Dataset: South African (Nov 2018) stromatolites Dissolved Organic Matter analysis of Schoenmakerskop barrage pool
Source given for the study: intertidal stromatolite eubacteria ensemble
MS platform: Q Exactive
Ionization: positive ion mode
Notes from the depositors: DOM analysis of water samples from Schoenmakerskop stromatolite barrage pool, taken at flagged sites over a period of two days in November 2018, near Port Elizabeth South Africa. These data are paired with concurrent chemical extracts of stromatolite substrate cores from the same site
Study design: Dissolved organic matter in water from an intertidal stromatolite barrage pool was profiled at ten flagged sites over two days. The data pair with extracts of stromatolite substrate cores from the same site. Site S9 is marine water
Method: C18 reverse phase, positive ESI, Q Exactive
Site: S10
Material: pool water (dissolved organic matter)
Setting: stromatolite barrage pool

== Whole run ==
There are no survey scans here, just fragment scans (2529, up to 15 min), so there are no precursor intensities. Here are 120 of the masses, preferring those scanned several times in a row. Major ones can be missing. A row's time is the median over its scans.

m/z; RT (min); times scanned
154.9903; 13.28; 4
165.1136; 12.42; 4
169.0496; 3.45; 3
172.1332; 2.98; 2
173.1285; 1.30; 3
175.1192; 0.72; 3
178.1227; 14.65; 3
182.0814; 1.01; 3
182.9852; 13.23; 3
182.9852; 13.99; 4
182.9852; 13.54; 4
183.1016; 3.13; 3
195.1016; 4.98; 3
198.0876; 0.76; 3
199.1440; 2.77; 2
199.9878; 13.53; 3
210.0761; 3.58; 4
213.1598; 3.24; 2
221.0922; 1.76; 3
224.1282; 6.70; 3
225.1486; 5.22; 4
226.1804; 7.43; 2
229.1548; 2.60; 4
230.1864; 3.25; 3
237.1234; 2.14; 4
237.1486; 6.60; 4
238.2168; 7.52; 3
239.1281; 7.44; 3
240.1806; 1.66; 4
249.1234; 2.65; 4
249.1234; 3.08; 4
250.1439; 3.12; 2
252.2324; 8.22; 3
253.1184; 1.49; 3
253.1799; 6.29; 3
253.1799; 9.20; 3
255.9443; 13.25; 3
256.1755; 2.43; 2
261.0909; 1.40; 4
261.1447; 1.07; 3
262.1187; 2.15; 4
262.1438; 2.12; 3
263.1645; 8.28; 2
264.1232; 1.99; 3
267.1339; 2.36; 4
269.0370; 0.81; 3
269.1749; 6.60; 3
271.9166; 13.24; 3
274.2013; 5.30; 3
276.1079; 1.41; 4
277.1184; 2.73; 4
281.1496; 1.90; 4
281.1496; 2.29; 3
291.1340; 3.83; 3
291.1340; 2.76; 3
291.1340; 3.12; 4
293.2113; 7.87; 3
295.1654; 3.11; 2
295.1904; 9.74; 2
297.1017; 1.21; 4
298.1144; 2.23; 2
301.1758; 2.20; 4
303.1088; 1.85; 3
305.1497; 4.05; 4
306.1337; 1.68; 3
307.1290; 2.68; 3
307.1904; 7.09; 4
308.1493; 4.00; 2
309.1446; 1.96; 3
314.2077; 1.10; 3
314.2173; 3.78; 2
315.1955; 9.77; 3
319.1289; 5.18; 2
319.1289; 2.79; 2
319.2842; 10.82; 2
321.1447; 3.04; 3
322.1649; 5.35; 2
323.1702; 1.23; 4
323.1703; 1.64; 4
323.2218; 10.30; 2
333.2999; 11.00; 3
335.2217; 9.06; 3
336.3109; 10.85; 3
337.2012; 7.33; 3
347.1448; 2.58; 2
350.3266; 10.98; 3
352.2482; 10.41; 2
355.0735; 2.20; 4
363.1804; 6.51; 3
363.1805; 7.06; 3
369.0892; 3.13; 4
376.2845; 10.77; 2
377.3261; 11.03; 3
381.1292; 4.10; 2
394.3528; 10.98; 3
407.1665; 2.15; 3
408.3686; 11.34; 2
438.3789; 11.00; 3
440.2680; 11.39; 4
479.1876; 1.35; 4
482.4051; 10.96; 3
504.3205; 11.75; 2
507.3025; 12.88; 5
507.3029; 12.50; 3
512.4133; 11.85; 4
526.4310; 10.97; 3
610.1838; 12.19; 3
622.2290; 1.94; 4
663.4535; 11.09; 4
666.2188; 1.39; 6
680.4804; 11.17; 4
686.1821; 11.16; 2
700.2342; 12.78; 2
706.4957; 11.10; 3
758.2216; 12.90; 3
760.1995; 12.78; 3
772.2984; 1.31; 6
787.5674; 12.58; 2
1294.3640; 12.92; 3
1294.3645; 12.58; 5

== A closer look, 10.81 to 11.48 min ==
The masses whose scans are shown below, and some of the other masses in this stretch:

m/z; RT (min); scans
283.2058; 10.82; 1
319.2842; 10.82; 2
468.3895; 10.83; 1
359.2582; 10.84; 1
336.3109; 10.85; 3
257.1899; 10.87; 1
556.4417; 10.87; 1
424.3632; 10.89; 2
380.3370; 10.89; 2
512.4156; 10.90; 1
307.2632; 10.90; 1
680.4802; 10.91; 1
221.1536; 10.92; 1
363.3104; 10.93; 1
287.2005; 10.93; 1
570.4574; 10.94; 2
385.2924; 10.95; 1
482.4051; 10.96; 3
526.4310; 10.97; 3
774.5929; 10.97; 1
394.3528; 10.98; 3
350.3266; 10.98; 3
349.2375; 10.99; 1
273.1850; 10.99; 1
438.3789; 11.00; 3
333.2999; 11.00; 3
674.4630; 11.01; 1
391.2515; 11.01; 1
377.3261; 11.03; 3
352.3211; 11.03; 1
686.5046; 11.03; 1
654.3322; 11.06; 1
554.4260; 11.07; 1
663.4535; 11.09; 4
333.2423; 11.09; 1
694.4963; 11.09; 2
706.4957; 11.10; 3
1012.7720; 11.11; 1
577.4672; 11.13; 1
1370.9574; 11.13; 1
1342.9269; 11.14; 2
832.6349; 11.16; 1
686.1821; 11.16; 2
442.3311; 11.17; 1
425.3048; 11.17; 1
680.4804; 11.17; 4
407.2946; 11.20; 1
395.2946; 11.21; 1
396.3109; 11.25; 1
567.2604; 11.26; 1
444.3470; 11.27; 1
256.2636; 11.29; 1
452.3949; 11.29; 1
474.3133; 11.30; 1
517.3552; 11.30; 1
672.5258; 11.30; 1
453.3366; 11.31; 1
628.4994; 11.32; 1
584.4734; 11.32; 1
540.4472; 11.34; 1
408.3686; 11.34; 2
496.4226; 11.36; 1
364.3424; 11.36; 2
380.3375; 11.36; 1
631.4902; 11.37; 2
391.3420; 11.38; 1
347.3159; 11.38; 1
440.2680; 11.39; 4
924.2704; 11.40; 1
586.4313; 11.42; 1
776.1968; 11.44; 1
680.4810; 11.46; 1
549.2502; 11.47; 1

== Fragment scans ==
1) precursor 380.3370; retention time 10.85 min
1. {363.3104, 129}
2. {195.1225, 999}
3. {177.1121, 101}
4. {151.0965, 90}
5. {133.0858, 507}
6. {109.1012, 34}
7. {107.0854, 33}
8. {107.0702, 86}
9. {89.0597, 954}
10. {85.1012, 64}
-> [M+NH4]+ of C20H42O5; probably 3,6,9,12-Tetraoxatetracosan-1-ol, CCCCCCCCCCCCOCCOCCOCCOCCO or a near isomer. Class: Organooxygen compounds.
Peaks:
- m/z 85.1012 C6H13+
- m/z 107.0702 C4H11O3+
- m/z 151.0965 C6H15O4+
- m/z 195.1225 C8H19O5+
- m/z 363.3104 C20H43O5+ (loss of NH3)

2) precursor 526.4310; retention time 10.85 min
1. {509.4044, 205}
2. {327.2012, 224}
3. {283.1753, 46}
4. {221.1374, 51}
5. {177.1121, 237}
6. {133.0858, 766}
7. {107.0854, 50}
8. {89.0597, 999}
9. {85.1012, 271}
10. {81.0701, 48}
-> Ion C27H60NO8+, likely [M+NH4]+ of C27H56O8; structure open. Class: Organooxygen compounds.
Structure candidates for C27H56O8 [M+NH4]+, most likely first:
- CCCCCCCCCCCCCOCCOCCOCCOCCOCCOCCOCCO, p=0.19
- CCCCCCCCCCCC(C)OCCOCCOCCOCCOCCOCCOCCO (in silico), p=0.10
- not listed, p=0.71
Peaks:
- m/z 81.0701 C6H9+
- m/z 85.1012 C6H13+
- m/z 107.0854 C8H11+
- m/z 283.1753 C12H27O7+
- m/z 327.2012 C14H31O8+
- m/z 509.4044 C27H57O8+ (loss of NH3)

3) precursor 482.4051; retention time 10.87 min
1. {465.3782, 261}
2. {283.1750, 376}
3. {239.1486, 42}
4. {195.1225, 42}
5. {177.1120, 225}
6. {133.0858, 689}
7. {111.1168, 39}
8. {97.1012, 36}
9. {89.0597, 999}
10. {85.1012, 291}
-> Ion C25H56NO7+, likely [M+NH4]+ of C25H52O7; structure open. Class: Organooxygen compounds.
Peaks:
- m/z 85.1012 C6H13+
- m/z 195.1225 C8H19O5+
- m/z 239.1486 C10H23O6+
- m/z 283.1750 C12H27O7+
- m/z 465.3782 C25H53O7+ (loss of NH3)

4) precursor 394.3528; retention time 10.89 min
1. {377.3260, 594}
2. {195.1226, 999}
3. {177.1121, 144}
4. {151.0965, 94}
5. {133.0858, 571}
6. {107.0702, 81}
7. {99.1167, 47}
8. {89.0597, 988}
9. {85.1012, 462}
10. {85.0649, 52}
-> Ion C21H48NO5+, likely [M+NH4]+ of C21H44O5; structure open. Class: Organooxygen compounds.
Structure candidates for C21H44O5 [M+NH4]+, most likely first:
- 2-[2-[2-(2-tridecoxyethoxy)ethoxy]ethoxy]ethanol, CCCCCCCCCCCCCOCCOCCOCCOCCO, p=0.13
- 2-[2-[2-(2-tridecan-7-yloxyethoxy)ethoxy]ethoxy]ethanol, CCCCCCC(CCCCCC)OCCOCCOCCOCCO, p=0.06
- CCCCCCCCCCCC(C)OCCOCCOCCOCCO (in silico), p=0.04
- not listed, p=0.77
Peaks:
- m/z 85.0649 C5H9O+
- m/z 85.1012 C6H13+
- m/z 99.1167 C7H15+
- m/z 107.0702 C4H11O3+
- m/z 151.0965 C6H15O4+
- m/z 195.1226 C8H19O5+
- m/z 377.3260 C21H45O5+ (loss of NH3)

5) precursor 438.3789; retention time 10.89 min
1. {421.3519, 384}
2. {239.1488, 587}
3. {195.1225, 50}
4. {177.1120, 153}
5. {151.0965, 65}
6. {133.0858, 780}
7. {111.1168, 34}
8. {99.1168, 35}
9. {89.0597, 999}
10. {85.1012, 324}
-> Ion C23H52NO6+, likely [M+NH4]+ of C23H48O6; structure open. Class: Organooxygen compounds.
Peaks:
- m/z 85.1012 C6H13+
- m/z 151.0965 C6H15O4+
- m/z 195.1225 C8H19O5+
- m/z 239.1488 C10H23O6+
- m/z 421.3519 C23H49O6+ (loss of NH3)

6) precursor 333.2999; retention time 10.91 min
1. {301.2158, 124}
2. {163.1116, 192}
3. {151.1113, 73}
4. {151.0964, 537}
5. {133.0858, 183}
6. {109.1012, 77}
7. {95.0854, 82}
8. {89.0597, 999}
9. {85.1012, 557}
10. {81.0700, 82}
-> Ion C19H41O4+, likely [M+H]+ of C19H40O4; structure open. Class: Organooxygen compounds.
Structure candidates for C19H40O4 [M+H]+, most likely first:
- 2-[2-(2-tridecoxyethoxy)ethoxy]ethanol, CCCCCCCCCCCCCOCCOCCOCCO, p=0.51
- not listed, p=0.49
Peaks:
- m/z 81.0700 C6H9+
- m/z 85.1012 C6H13+
- m/z 95.0854 C7H11+
- m/z 109.1012 C8H13+
- m/z 151.0964 C6H15O4+
- m/z 151.1113 C10H15O+

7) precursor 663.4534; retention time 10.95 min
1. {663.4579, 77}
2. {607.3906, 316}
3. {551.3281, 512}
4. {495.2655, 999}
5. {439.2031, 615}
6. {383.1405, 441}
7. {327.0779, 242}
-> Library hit: Tris(2,4-di-tert-butylphenyl)phosphate; C42H63O4P; [M+H]+; CC(C)(C)c1ccc(OP(=O)(Oc2ccc(C(C)(C)C)cc2C(C)(C)C)Oc2ccc(C(C)(C)C)cc2C(C)(C)C)c(C(C)(C)C)c1.
Peaks:
- m/z 383.1405 C22H24O4P+
- m/z 439.2031 C26H32O4P+
- m/z 495.2655 C30H40O4P+
- m/z 551.3281 C34H48O4P+
- m/z 607.3906 C38H56O4P+ (loss of C4H8)
- m/z 663.4579 C42H64O4P+ (precursor)

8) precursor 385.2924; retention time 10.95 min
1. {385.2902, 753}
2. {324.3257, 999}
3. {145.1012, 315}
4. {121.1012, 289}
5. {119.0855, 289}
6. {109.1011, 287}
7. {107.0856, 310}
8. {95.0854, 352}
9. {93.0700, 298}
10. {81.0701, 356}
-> Elutes with scan 1, and together they fit one molecule, C20H42O5, as [M+NH4]+ there and [M+Na]+ here. The ion is then C20H42NaO5+.
Peaks:
- m/z 81.0701 C6H9+
- m/z 93.0700 C7H9+
- m/z 95.0854 C7H11+
- m/z 107.0856 C8H11+
- m/z 109.1011 C8H13+
- m/z 119.0855 C9H11+
- m/z 145.1012 C11H13+
- m/z 385.2902 C20H42NaO5+ (precursor)

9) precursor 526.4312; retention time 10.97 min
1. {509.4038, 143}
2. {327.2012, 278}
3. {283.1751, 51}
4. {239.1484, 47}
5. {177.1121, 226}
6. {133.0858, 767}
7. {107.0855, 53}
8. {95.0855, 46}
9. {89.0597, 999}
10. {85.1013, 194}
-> Ion C27H60NO8+, likely [M+NH4]+ of C27H56O8; structure open.
Structure candidates for C27H56O8 [M+NH4]+, most likely first:
- CCCCCCCCCCCCCOCCOCCOCCOCCOCCOCCOCCO, p=0.19
- CCCCCCCCCCCC(C)OCCOCCOCCOCCOCCOCCOCCO (in silico), p=0.10
- not listed, p=0.71
Peaks:
- m/z 85.1013 C6H13+
- m/z 95.0855 C7H11+
- m/z 107.0855 C8H11+
- m/z 239.1484 C10H23O6+
- m/z 283.1751 C12H27O7+
- m/z 327.2012 C14H31O8+
- m/z 509.4038 C27H57O8+ (loss of NH3)

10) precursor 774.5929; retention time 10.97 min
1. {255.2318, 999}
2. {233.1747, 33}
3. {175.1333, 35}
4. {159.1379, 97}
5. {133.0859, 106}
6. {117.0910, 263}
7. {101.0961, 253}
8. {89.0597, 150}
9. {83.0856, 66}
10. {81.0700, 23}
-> Fragments with one fitting formula: 159.1379 C9H19O2+, 133.0859 C6H13O3+, 117.0910 C6H13O2+, 101.0961 C6H13O+, 89.0597 C4H9O2+, 83.0856 C6H11+. Possible markers: 89.0597 (polyethylene glycol unit). No formula scored well. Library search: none.

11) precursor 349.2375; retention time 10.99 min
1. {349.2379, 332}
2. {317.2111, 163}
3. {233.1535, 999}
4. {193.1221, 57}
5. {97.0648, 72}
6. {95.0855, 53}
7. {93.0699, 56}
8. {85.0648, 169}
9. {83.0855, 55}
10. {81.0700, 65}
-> Ion C21H33O4+, likely [M+H]+ of C21H32O4; structure open.
Peaks:
- m/z 81.0700 C6H9+
- m/z 83.0855 C6H11+
- m/z 85.0648 C5H9O+
- m/z 93.0699 C7H9+
- m/z 95.0855 C7H11+
- m/z 97.0648 C6H9O+
- m/z 193.1221 C12H17O2+
- m/z 233.1535 C15H21O2+
- m/z 317.2111 C20H29O3+ (loss of CH4O)
- m/z 349.2379 C21H33O4+ (precursor)

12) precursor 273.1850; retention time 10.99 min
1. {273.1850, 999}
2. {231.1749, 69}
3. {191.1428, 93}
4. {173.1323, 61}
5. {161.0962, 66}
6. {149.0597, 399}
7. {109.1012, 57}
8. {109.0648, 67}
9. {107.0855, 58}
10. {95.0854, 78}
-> Composition C18H25O2+; not identified further.
Peaks:
- m/z 95.0854 C7H11+
- m/z 107.0855 C8H11+
- m/z 109.0648 C7H9O+
- m/z 109.1012 C8H13+
- m/z 149.0597 C9H9O2+
- m/z 161.0962 C11H13O+
- m/z 173.1323 C13H17+
- m/z 191.1428 C13H19O+ (loss of C5H6O)
- m/z 231.1749 C16H23O+ (loss of C2H2O)
- m/z 273.1850 C18H25O2+ (precursor)

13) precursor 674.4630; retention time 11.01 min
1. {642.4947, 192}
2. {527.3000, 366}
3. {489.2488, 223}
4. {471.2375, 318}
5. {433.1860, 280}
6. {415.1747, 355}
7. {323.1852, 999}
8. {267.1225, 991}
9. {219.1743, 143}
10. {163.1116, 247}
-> Likely CC(C)(C)c1cc(CCC(=O)OCC(CO)(CO)COC(=O)CCc2cc(C(C)(C)C)c(O)c(C(C)(C)C)c2)cc(C(C)(C)C)c1O (C39H60O8, [M+NH4]+). Class: Benzene and substituted derivatives.
Structure candidates for C39H60O8 [M+NH4]+, most likely first:
- CC(C)(C)c1cc(CCC(=O)OCC(CO)(CO)COC(=O)CCc2cc(C(C)(C)C)c(O)c(C(C)(C)C)c2)cc(C(C)(C)C)c1O, p=0.75
- not listed, p=0.25
Peaks:
- m/z 163.1116 C11H15O+
- m/z 219.1743 C15H23O+ (piece *Cc1cc(C(C)(C)C)c(O)c(C(C)(C)C)c1)
- m/z 267.1225 C14H19O5+
- m/z 323.1852 C18H27O5+
- m/z 433.1860 C23H29O8+
- m/z 489.2488 C27H37O8+

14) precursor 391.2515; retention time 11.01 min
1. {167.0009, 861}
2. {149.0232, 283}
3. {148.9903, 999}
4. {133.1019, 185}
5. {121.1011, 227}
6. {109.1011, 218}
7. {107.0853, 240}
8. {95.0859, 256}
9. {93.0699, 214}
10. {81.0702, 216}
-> Ion C20H39O5S+, likely [M+H]+ of C20H38O5S; structure open. A better scan would help confirm this.
Structure candidates for C20H38O5S [M+H]+, most likely first:
- CCCCC(CC)COC(=O)CS(=O)CC(=O)OCC(CC)CCCC (in silico), p=0.10
- bis(2-ethylhexyl) 2-hydroxysulfanylbutanedioate, CCCCC(CC)COC(=O)CC(SO)C(=O)OCC(CC)CCCC, p=0.03
- not listed, p=0.87
Peaks:
- m/z 81.0702 C6H9+
- m/z 93.0699 C7H9+
- m/z 95.0859 C7H11+
- m/z 107.0853 C8H11+
- m/z 109.1011 C8H13+
- m/z 133.1019 C10H13+
- m/z 148.9903 C4H5O4S+
- m/z 167.0009 C4H7O5S+

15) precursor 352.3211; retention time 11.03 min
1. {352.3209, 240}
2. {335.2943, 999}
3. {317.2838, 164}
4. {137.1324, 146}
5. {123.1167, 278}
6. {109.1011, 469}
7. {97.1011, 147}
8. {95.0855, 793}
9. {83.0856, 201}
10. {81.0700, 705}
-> Tentatively the lipid FA 22:3 (C22H38O2, [M+NH4]+).
Peaks:
- m/z 81.0700 C6H9+
- m/z 83.0856 C6H11+
- m/z 95.0855 C7H11+
- m/z 97.1011 C7H13+
- m/z 109.1011 C8H13+
- m/z 123.1167 C9H15+
- m/z 137.1324 C10H17+
- m/z 317.2838 C22H37O+ (loss of H2O + NH3)
- m/z 335.2943 C22H39O2+ (loss of NH3)
- m/z 352.3209 C22H42NO2+ (precursor)

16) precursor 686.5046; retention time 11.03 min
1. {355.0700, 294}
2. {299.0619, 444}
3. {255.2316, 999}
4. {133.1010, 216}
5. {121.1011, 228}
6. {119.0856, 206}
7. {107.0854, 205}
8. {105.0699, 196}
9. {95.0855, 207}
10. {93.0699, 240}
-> Ion C34H72NO12+, likely [M+NH4]+ of C34H68O12; structure open. A better scan would help confirm this.
Structure candidates for C34H68O12 [M+NH4]+, most likely first:
- CCCCCCCCCCCCCC(=O)OCCOCCOCCOCCOCCOCCOCCOCCOCCOCCO, p=0.38
- not listed, p=0.62
Peaks:
- m/z 93.0699 C7H9+
- m/z 95.0855 C7H11+
- m/z 105.0699 C8H9+
- m/z 107.0854 C8H11+
- m/z 119.0856 C9H11+
- m/z 133.1010 C10H13+
- m/z 255.2316 C16H31O2+

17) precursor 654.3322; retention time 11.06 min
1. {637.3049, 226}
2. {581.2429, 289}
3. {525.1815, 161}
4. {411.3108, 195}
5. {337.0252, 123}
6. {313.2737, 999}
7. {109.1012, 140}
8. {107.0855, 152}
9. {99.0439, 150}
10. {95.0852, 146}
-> [M+NH4]+ of C33H50O8P2; best candidate, uncertain: CC(C)(C)c1ccc(OP2(=O)OCC3(CO2)COP(=O)(Oc2ccc(C(C)(C)C)cc2C(C)(C)C)OC3)c(C(C)(C)C)c1. A better scan would help confirm this.
Structure candidates for C33H50O8P2 [M+NH4]+, most likely first:
- CC(C)(C)c1ccc(OP2(=O)OCC3(CO2)COP(=O)(Oc2ccc(C(C)(C)C)cc2C(C)(C)C)OC3)c(C(C)(C)C)c1, p=0.60
- not listed, p=0.40
Peaks:
- m/z 95.0852 C7H11+
- m/z 99.0439 C5H7O2+
- m/z 107.0855 C8H11+
- m/z 109.1012 C8H13+
- m/z 313.2737 C19H37O3+
- m/z 337.0252 C18H10O5P+
- m/z 411.3108 C24H43O5+
- m/z 581.2429 C29H43O8P2+ (loss of C4H11N)
- m/z 637.3049 C33H51O8P2+ (loss of NH3)

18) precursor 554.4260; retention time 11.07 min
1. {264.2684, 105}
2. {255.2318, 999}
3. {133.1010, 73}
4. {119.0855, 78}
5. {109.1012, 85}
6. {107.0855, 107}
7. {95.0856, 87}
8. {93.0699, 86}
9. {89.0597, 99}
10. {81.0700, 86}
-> Best ion formula, uncertain: C28H60NO9+.
Peaks:
- m/z 81.0700 C6H9+
- m/z 89.0597 C4H9O2+
- m/z 93.0699 C7H9+
- m/z 95.0856 C7H11+
- m/z 107.0855 C8H11+
- m/z 109.1012 C8H13+
- m/z 119.0855 C9H11+
- m/z 133.1010 C10H13+
- m/z 255.2318 C16H31O2+
- m/z 264.2684 C18H34N+

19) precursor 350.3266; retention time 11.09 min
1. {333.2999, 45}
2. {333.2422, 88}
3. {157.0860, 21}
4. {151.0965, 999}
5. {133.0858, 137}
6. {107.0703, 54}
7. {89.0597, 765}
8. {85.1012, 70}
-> Elutes with scan 6, and together they fit one molecule, C19H40O4, as [M+H]+ there and [M+NH4]+ here. [M+NH4]+ of C19H40O4; a weak lead is 2-[2-(2-tridecoxyethoxy)ethoxy]ethanol, CCCCCCCCCCCCCOCCOCCOCCO or something close to it.
Peaks:
- m/z 85.1012 C6H13+
- m/z 107.0703 C4H11O3+
- m/z 151.0965 C6H15O4+
- m/z 333.2999 C19H41O4+ (loss of NH3)

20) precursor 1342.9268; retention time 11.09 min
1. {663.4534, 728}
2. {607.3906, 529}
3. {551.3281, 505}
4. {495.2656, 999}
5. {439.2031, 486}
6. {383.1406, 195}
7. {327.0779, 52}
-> Elutes with scan 7, and together they fit one molecule, C42H63O4P, as [M+H]+ there and [2M+NH4]+ here. The ion is then C84H130NO8P2+.

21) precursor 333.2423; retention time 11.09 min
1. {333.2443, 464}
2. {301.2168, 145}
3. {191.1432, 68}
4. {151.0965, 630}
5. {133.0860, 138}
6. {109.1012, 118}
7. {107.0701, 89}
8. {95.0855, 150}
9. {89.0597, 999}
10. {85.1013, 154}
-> Ion C21H33O3+, likely [M+H]+ of C21H32O3; structure open.
Peaks:
- m/z 85.1013 C6H13+
- m/z 95.0855 C7H11+
- m/z 107.0701 C4H11O3+
- m/z 109.1012 C8H13+
- m/z 191.1432 C13H19O+
- m/z 301.2168 C20H29O2+ (loss of CH4O)
- m/z 333.2443 C21H33O3+ (precursor)

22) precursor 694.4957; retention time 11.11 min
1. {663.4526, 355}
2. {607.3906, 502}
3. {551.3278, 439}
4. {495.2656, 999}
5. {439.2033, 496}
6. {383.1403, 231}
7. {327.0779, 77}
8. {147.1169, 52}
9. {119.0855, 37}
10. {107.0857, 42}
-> Mass differences fit CH5N to 663.4526. Fragments with one fitting formula: 147.1169 C11H15+. Formula candidates: C43H69NO4P+ 0.12. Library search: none.

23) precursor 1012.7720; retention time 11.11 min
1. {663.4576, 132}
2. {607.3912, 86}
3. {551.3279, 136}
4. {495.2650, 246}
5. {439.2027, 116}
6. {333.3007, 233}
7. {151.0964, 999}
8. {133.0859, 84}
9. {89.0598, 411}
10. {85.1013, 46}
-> Fragments with one fitting formula: 151.0964 C6H15O4+, 133.0859 C6H13O3+, 89.0598 C4H9O2+. Possible markers: 89.0598 (polyethylene glycol unit). No formula scored well. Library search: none.

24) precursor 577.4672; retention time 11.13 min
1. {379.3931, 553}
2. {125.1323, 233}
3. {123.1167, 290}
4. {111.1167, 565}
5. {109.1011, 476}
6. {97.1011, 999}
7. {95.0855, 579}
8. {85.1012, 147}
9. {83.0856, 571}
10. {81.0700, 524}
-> [M+H]+ of C32H64O8; probably CC(O)CCCCCCCCCCCCCCCCCCCCCC(O)CCOC1OC(CO)C(O)C(O)C1O or a near isomer. Class: Fatty Acyls.
Peaks:
- m/z 81.0700 C6H9+
- m/z 83.0856 C6H11+
- m/z 85.1012 C6H13+
- m/z 95.0855 C7H11+
- m/z 97.1011 C7H13+
- m/z 109.1011 C8H13+
- m/z 111.1167 C8H15+
- m/z 123.1167 C9H15+
- m/z 125.1323 C9H17+
- m/z 379.3931 C26H51O+

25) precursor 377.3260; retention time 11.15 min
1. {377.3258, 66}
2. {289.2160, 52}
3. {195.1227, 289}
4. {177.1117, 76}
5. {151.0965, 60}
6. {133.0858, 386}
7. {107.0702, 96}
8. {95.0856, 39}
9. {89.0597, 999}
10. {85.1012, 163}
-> This mass peaks at the same time as that of scan 4, and the two masses fit one molecule, C21H44O5, as [M+NH4]+ there and [M+H]+ here. [M+H]+ of C21H44O5; a weak lead is 2-[2-[2-(2-tridecoxyethoxy)ethoxy]ethoxy]ethanol, CCCCCCCCCCCCCOCCOCCOCCOCCO or something close to it. Class: Organooxygen compounds.
Peaks:
- m/z 85.1012 C6H13+
- m/z 107.0702 C4H11O3+
- m/z 151.0965 C6H15O4+
- m/z 195.1227 C8H19O5+
- m/z 377.3258 C21H45O5+ (precursor)

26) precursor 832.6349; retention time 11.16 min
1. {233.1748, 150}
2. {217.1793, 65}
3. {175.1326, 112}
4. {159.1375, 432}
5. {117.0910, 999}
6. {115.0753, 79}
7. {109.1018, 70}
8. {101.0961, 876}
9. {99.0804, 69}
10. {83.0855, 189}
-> Ion C42H90NO14+, likely [M+NH4]+ of C42H86O14; structure open. Class: Organooxygen compounds.
Structure candidates for C42H86O14 [M+NH4]+, most likely first:
- CC(O)COC(C)COC(C)COC(C)COC(C)COC(C)COC(C)COC(C)COC(C)COC(C)COC(C)COC(C)COC(C)COC(C)C (in silico), p=0.13
- CCCOOCC(C)OCC(C)OCC(C)OCC(C)OCC(C)OCC(C)OCC(C)OCC(C)OCC(C)OCC(C)OCC(C)OCC(C)OCCC, p=0.07
- not listed, p=0.80
Peaks:
- m/z 83.0855 C6H11+
- m/z 99.0804 C6H11O+
- m/z 101.0961 C6H13O+
- m/z 109.1018 C8H13+
- m/z 115.0753 C6H11O2+
- m/z 117.0910 C6H13O2+
- m/z 159.1375 C9H19O2+
- m/z 175.1326 C9H19O3+
- m/z 217.1793 C12H25O3+
- m/z 233.1748 C12H25O4+

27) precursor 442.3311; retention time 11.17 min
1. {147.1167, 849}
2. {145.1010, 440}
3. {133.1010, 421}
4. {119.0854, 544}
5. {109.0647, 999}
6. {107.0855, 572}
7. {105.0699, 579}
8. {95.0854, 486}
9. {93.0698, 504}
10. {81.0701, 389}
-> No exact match. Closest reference: FA 22:6 amide of glycine ([M+H]+ 386.2690), shifted by +56.0626 (+C4H8). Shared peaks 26, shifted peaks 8. Ion C28H44NO3+, neutral C28H43NO3. The link is tentative.
Peaks:
- m/z 81.0701 C6H9+
- m/z 93.0698 C7H9+
- m/z 95.0854 C7H11+
- m/z 105.0699 C8H9+
- m/z 107.0855 C8H11+
- m/z 119.0854 C9H11+
- m/z 133.1010 C10H13+
- m/z 145.1010 C11H13+
- m/z 147.1167 C11H15+

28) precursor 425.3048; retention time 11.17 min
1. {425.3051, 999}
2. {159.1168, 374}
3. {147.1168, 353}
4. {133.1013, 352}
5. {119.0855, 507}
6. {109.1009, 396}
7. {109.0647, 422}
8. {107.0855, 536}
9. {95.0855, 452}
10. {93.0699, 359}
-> Composition C28H41O3+; not identified further.
Peaks:
- m/z 93.0699 C7H9+
- m/z 95.0855 C7H11+
- m/z 107.0855 C8H11+
- m/z 109.0647 C7H9O+
- m/z 109.1009 C8H13+
- m/z 119.0855 C9H11+
- m/z 133.1013 C10H13+
- m/z 147.1168 C11H15+
- m/z 159.1168 C12H15+
- m/z 425.3051 C28H41O3+ (precursor)

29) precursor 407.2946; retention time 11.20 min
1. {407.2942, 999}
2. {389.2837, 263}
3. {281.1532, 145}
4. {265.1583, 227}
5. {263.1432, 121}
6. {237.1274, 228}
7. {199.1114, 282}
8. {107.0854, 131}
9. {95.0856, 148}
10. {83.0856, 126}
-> Composition C28H39O2+; not identified further.
Peaks:
- m/z 83.0856 C6H11+
- m/z 95.0856 C7H11+
- m/z 107.0854 C8H11+
- m/z 199.1114 C14H15O+
- m/z 237.1274 C17H17O+
- m/z 263.1432 C19H19O+
- m/z 265.1583 C19H21O+
- m/z 281.1532 C19H21O2+
- m/z 389.2837 C28H37O+ (loss of H2O)
- m/z 407.2942 C28H39O2+ (precursor)

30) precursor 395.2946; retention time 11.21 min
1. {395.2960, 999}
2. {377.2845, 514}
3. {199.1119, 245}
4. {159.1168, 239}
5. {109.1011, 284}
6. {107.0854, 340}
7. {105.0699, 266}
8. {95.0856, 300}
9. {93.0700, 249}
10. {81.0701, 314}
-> Composition C27H39O2+; not identified further.
Peaks:
- m/z 81.0701 C6H9+
- m/z 93.0700 C7H9+
- m/z 95.0856 C7H11+
- m/z 105.0699 C8H9+
- m/z 107.0854 C8H11+
- m/z 109.1011 C8H13+
- m/z 159.1168 C12H15+
- m/z 199.1119 C14H15O+
- m/z 377.2845 C27H37O+ (loss of H2O)
- m/z 395.2960 C27H39O2+ (precursor)

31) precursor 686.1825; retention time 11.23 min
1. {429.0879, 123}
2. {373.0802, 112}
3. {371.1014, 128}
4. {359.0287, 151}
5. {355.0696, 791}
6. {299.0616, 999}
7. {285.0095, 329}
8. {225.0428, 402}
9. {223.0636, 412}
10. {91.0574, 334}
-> Likely siloxane background ion.

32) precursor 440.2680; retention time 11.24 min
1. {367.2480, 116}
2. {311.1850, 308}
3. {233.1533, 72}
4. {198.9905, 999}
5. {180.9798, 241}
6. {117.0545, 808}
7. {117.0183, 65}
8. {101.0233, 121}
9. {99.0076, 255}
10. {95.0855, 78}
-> [M+NH4]+ of C20H38O7S; best candidate, uncertain: Docusate, CCCCC(CC)COC(=O)CC(C(=O)OCC(CC)CCCC)S(=O)(=O)O. Class: Fatty Acyls. A better scan would help confirm this.
Structure candidates for C20H38O7S [M+NH4]+, most likely first:
- Docusate, CCCCC(CC)COC(=O)CC(C(=O)OCC(CC)CCCC)S(=O)(=O)O, p=0.57
- 1,4-di(octan-3-yloxy)-1,4-dioxobutane-2-sulfonic acid, CCCCCC(CC)OC(=O)CC(C(=O)OC(CC)CCCCC)S(=O)(=O)O, p=0.03
- 1,4-dioctoxy-1,4-dioxobutane-2-sulfonic acid, CCCCCCCCOC(=O)CC(C(=O)OCCCCCCCC)S(=O)(=O)O, p=0.03
- not listed, p=0.37
Peaks:
- m/z 95.0855 C7H11+
- m/z 99.0076 C4H3O3+
- m/z 101.0233 C4H5O3+
- m/z 117.0183 C4H5O4+
- m/z 117.0545 C5H9O3+
- m/z 180.9798 C4H5O6S+
- m/z 198.9905 C4H7O7S+
- m/z 233.1533 C15H21O2+
- m/z 311.1850 C17H27O5+

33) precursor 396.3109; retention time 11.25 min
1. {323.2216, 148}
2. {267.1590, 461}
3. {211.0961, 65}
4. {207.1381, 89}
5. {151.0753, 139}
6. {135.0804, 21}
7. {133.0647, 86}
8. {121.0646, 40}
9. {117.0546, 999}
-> Composition C23H42NO4+; not identified further.
Peaks:
- m/z 117.0546 C5H9O3+
- m/z 121.0646 C8H9O+
- m/z 133.0647 C9H9O+
- m/z 151.0753 C9H11O2+
- m/z 207.1381 C13H19O2+
- m/z 211.0961 C11H15O4+
- m/z 267.1590 C15H23O4+
- m/z 323.2216 C19H31O4+ (loss of C4H11N)

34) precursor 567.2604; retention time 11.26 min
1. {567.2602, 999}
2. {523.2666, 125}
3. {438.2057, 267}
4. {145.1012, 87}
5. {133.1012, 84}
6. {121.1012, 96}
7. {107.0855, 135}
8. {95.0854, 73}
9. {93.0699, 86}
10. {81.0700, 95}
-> Best ion formula, uncertain: C33H35N4O5+. Another ion of the same compound would help confirm this.
Peaks:
- m/z 81.0700 C6H9+
- m/z 93.0699 C7H9+
- m/z 95.0854 C7H11+
- m/z 107.0855 C8H11+
- m/z 133.1012 C10H13+
- m/z 145.1012 C11H13+
- m/z 438.2057 C29H28NO3+
- m/z 567.2602 C33H35N4O5+ (precursor)

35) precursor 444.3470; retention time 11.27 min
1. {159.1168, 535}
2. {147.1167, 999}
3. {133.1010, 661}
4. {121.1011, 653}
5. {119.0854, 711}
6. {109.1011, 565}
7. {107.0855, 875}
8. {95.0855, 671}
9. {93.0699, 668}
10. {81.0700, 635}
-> Composition C28H46NO3+; not identified further.
Peaks:
- m/z 81.0700 C6H9+
- m/z 93.0699 C7H9+
- m/z 95.0855 C7H11+
- m/z 107.0855 C8H11+
- m/z 109.1011 C8H13+
- m/z 119.0854 C9H11+
- m/z 133.1010 C10H13+
- m/z 147.1167 C11H15+
- m/z 159.1168 C12H15+

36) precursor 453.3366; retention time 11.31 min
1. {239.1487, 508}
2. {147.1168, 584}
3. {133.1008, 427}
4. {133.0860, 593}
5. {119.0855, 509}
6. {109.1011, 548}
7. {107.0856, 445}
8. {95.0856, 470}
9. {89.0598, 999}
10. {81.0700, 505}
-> Composition C30H45O3+; not identified further.
Structure candidates, most likely first:
- C=C1C(=CC=C2CCCC3(C)C2CCC3C(C)C=CC=CC=CC(C)(C)O)CC(O)CC1O as [M+H]+, p=0.07
- CC(C=CC=C(C)C=CC1C(C)(C)CC(O)CC1(C)O)=CC=CC=C(C)C=CC=C(C)CO as [M+H]+ (in silico), p=0.05
- enoxolone, CC1(C(=O)O)CCC2(C)CCC3(C)C(=CC(=O)C4C5(C)CCC(O)C(C)(C)C5CCC43C)C2C1 as [M+H-H2O]+, p=0.04
- not listed, p=0.84
Peaks:
- m/z 81.0700 C6H9+
- m/z 95.0856 C7H11+
- m/z 107.0856 C8H11+
- m/z 109.1011 C8H13+
- m/z 119.0855 C9H11+
- m/z 133.1008 C10H13+
- m/z 147.1168 C11H15+

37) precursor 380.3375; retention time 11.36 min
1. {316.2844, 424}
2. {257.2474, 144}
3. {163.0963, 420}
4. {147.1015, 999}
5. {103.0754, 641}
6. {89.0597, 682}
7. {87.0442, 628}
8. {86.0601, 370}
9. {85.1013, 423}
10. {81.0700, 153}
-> Composition C20H46NO5+; not identified further. Class: Organooxygen compounds.
Peaks:
- m/z 81.0700 C6H9+
- m/z 85.1013 C6H13+
- m/z 87.0442 C4H7O2+
- m/z 103.0754 C5H11O2+
- m/z 147.1015 C7H15O3+
- m/z 163.0963 C7H15O4+
- m/z 316.2844 C18H38NO3+

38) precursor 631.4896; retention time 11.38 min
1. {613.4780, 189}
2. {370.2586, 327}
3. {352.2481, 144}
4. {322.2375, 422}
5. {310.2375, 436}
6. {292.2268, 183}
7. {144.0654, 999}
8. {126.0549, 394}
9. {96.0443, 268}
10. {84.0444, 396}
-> Ion C34H67N2O8+, likely [M+H]+ of C34H66N2O8; structure open.
Structure candidates for C34H66N2O8 [M+H]+, most likely first:
- CCCCCCCCCCCC(O)CC(=O)NC(C=O)C(NC(=O)CC(O)CCCCCCCCCCC)C(O)C(O)CO, p=0.15
- CCCCCCCCCCCC(O)CC(=O)NC1C(O)OC(CO)C(O)C1NC(=O)CC(O)CCCCCCCCCCC (in silico), p=0.06
- not listed, p=0.79
Peaks:
- m/z 84.0444 C4H6NO+
- m/z 96.0443 C5H6NO+
- m/z 126.0549 C6H8NO2+
- m/z 144.0654 C6H10NO3+
- m/z 292.2268 C18H30NO2+
- m/z 310.2375 C18H32NO3+
- m/z 322.2375 C19H32NO3+
- m/z 370.2586 C20H36NO5+
- m/z 613.4780 C34H65N2O7+ (loss of H2O)

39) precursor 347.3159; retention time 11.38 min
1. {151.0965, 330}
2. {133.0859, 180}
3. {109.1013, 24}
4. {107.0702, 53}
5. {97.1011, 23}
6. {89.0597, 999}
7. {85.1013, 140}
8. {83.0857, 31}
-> [M+H]+ of C20H42O4; probably 2-[2-(2-tetradecoxyethoxy)ethoxy]ethanol, CCCCCCCCCCCCCCOCCOCCOCCO or a near isomer. Class: Organooxygen compounds.
Peaks:
- m/z 85.1013 C6H13+
- m/z 107.0702 C4H11O3+
- m/z 151.0965 C6H15O4+

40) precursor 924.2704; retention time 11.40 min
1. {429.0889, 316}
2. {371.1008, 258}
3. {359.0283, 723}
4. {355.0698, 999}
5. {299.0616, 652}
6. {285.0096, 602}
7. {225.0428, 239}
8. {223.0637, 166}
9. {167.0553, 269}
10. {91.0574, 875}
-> Likely siloxane background ion.

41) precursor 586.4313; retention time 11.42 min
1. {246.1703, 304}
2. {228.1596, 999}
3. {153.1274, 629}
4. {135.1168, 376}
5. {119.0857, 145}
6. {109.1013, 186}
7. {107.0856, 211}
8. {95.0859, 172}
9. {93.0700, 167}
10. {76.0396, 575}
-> Composition C32H60NO8+; not identified further. Class: Carboxylic acids and derivatives.
Peaks:
- m/z 76.0396 C2H6NO2+
- m/z 93.0700 C7H9+
- m/z 95.0859 C7H11+
- m/z 107.0856 C8H11+
- m/z 109.1013 C8H13+
- m/z 119.0857 C9H11+
- m/z 135.1168 C10H15+
- m/z 153.1274 C10H17O+
- m/z 228.1596 C12H22NO3+
- m/z 246.1703 C12H24NO4+

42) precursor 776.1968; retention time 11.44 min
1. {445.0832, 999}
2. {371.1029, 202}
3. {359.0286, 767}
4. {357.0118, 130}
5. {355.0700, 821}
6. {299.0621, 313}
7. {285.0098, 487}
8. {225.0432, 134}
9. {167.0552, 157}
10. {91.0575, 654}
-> Likely siloxane background ion.

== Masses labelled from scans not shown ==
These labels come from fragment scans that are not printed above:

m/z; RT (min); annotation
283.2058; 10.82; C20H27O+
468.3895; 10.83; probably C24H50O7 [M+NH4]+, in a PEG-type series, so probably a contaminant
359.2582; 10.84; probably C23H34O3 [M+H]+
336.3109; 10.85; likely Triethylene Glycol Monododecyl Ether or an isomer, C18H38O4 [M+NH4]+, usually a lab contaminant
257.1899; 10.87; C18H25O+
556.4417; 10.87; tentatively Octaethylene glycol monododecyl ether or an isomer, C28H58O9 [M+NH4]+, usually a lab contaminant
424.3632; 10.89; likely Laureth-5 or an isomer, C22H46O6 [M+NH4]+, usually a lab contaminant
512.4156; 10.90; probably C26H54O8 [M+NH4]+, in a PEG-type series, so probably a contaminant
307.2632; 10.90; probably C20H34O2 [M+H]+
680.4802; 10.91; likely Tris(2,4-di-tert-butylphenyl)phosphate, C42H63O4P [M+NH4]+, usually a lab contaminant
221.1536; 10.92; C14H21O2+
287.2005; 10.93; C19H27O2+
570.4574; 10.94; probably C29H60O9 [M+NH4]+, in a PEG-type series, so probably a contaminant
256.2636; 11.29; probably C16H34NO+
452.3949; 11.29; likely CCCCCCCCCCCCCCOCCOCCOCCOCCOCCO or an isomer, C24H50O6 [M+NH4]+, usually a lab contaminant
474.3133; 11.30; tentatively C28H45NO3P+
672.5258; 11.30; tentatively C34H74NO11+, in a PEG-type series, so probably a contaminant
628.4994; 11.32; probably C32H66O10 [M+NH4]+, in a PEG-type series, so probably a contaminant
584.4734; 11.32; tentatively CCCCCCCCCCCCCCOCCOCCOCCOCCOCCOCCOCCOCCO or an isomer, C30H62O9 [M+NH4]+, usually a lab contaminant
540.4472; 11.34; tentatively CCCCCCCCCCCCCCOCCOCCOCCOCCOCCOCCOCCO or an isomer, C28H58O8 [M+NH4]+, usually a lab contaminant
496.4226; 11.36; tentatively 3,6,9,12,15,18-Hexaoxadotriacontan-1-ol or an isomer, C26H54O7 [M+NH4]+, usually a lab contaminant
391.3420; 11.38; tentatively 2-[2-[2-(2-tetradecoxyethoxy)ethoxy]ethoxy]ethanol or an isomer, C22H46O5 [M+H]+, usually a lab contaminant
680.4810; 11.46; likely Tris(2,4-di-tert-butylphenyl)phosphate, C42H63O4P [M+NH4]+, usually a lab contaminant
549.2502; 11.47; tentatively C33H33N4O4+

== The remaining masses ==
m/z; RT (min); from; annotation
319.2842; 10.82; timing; probably [M+H]+ of the molecule that gives 336.3109 (likely Triethylene Glycol Monododecyl Ether or an isomer), usually a lab contaminant
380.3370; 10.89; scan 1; likely 3,6,9,12-Tetraoxatetracosan-1-ol or an isomer, C20H42O5 [M+NH4]+, usually a lab contaminant
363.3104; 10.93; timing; probably [M+H]+ of the molecule that gives 380.3370 (likely 3,6,9,12-Tetraoxatetracosan-1-ol or an isomer), usually a lab contaminant
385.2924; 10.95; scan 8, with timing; probably [M+Na]+ of the molecule that gives 380.3370 (likely 3,6,9,12-Tetraoxatetracosan-1-ol or an isomer), usually a lab contaminant
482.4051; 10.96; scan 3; probably C25H52O7 [M+NH4]+, in a PEG-type series, so probably a contaminant
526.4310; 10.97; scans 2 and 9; probably C27H56O8 [M+NH4]+, in a PEG-type series, so probably a contaminant
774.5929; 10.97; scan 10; not assigned
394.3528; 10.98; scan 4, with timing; probably [M+NH4]+ of the molecule that gives 377.3261 (C21H44O5), usually a lab contaminant
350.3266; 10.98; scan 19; tentatively 2-[2-(2-tridecoxyethoxy)ethoxy]ethanol or an isomer, C19H40O4 [M+NH4]+, usually a lab contaminant
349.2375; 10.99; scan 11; probably C21H32O4 [M+H]+
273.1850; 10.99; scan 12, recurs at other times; C18H25O2+ (perhaps background, or a peak's tail)
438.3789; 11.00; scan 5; probably C23H48O6 [M+NH4]+, in a PEG-type series, so probably a contaminant
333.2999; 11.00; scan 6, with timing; probably [M+H]+ of the molecule that gives 350.3266 (tentatively 2-[2-(2-tridecoxyethoxy)ethoxy]ethanol or an isomer), usually a lab contaminant
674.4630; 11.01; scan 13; likely CC(C)(C)c1cc(CCC(=O)OCC(CO)(CO)COC(=O)CCc2cc(C(C)(C)C)c(O)c(C(C)(C)C)c2)cc(C(C)(C)C)c1O, C39H60O8 [M+NH4]+, usually a lab contaminant
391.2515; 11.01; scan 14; probably C20H38O5S [M+H]+
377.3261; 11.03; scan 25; tentatively 2-[2-[2-(2-tridecoxyethoxy)ethoxy]ethoxy]ethanol or an isomer, C21H44O5 [M+H]+, usually a lab contaminant
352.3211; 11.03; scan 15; tentatively FA 22:3, C22H38O2 [M+NH4]+
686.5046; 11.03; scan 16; probably C34H68O12 [M+NH4]+
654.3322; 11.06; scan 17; tentatively CC(C)(C)c1ccc(OP2(=O)OCC3(CO2)COP(=O)(Oc2ccc(C(C)(C)C)cc2C(C)(C)C)OC3)c(C(C)(C)C)c1, C33H50O8P2 [M+NH4]+, usually a lab contaminant
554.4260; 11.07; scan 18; tentatively C28H60NO9+
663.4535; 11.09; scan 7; putatively Tris(2,4-di-tert-butylphenyl)phosphate, C42H63O4P [M+H]+, usually a lab contaminant
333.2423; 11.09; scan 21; probably C21H32O3 [M+H]+
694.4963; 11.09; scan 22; not assigned
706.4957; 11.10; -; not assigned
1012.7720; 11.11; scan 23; not assigned
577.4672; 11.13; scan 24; likely CC(O)CCCCCCCCCCCCCCCCCCCCCC(O)CCOC1OC(CO)C(O)C(O)C1O or an isomer, C32H64O8 [M+H]+
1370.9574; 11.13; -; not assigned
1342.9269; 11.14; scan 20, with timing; probably [2M+NH4]+ of the molecule that gives 663.4535 (putatively Tris(2,4-di-tert-butylphenyl)phosphate), usually a lab contaminant
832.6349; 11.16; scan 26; probably C42H86O14 [M+NH4]+
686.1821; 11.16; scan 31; probably a siloxane background ion
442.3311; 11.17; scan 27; probably C28H43NO3 [M+H]+
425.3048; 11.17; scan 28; C28H41O3+
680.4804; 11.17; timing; probably [M+NH4]+ of the molecule that gives 663.4535 (putatively Tris(2,4-di-tert-butylphenyl)phosphate), usually a lab contaminant
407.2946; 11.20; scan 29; C28H39O2+
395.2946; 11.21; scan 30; C27H39O2+
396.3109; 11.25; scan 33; C23H42NO4+
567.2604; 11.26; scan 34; tentatively C33H35N4O5+
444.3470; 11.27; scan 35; C28H46NO3+
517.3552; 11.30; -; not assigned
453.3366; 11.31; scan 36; C30H45O3+
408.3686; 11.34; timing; probably [M+NH4]+ of the molecule that gives 391.3420 (C22H46O5), usually a lab contaminant
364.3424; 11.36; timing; probably [M+NH4]+ of the molecule that gives 347.3159 (likely 2-[2-(2-tetradecoxyethoxy)ethoxy]ethanol or an isomer), usually a lab contaminant
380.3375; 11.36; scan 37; C20H46NO5+, in a PEG-type series, so probably a contaminant
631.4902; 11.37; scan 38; probably C34H66N2O8 [M+H]+
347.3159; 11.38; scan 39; likely 2-[2-(2-tetradecoxyethoxy)ethoxy]ethanol or an isomer, C20H42O4 [M+H]+, usually a lab contaminant
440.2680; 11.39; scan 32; tentatively Docusate, C20H38O7S [M+NH4]+, usually a lab contaminant
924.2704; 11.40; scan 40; probably a siloxane background ion
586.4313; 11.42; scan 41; C32H60NO8+
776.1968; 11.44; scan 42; probably a siloxane background ion

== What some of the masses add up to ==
- At 10.85 min, 2 masses probably come from one molecule, likely Triethylene Glycol Monododecyl Ether or an isomer (C18H38O4), usually a lab contaminant: 336.3109 [M+NH4]+ and 319.2842 [M+H]+.
- At 10.89 min, 3 masses probably come from one molecule, likely 3,6,9,12-Tetraoxatetracosan-1-ol or an isomer (C20H42O5), usually a lab contaminant: 380.3370 [M+NH4]+, 363.3104 [M+H]+ and 385.2924 [M+Na]+.
- At 10.98 min, 2 masses probably come from one molecule, tentatively 2-[2-(2-tridecoxyethoxy)ethoxy]ethanol or an isomer (C19H40O4), usually a lab contaminant: 350.3266 [M+NH4]+ and 333.2999 [M+H]+.
- At 11.03 min, 2 masses probably come from one molecule, tentatively 2-[2-[2-(2-tridecoxyethoxy)ethoxy]ethoxy]ethanol or an isomer (C21H44O5), usually a lab contaminant: 377.3261 [M+H]+ and 394.3528 [M+NH4]+.
- At 11.09 min, 3 masses probably come from one molecule, putatively Tris(2,4-di-tert-butylphenyl)phosphate (C42H63O4P), usually a lab contaminant: 663.4535 [M+H]+, 680.4804 [M+NH4]+ and 1342.9269 [2M+NH4]+.
- At 11.38 min, 2 masses probably come from one molecule, tentatively 2-[2-[2-(2-tetradecoxyethoxy)ethoxy]ethoxy]ethanol or an isomer (C22H46O5), usually a lab contaminant: 391.3420 [M+H]+ and 408.3686 [M+NH4]+.
- At 11.38 min, 2 masses probably come from one molecule, likely 2-[2-(2-tetradecoxyethoxy)ethoxy]ethanol or an isomer (C20H42O4), usually a lab contaminant: 347.3159 [M+H]+ and 364.3424 [M+NH4]+.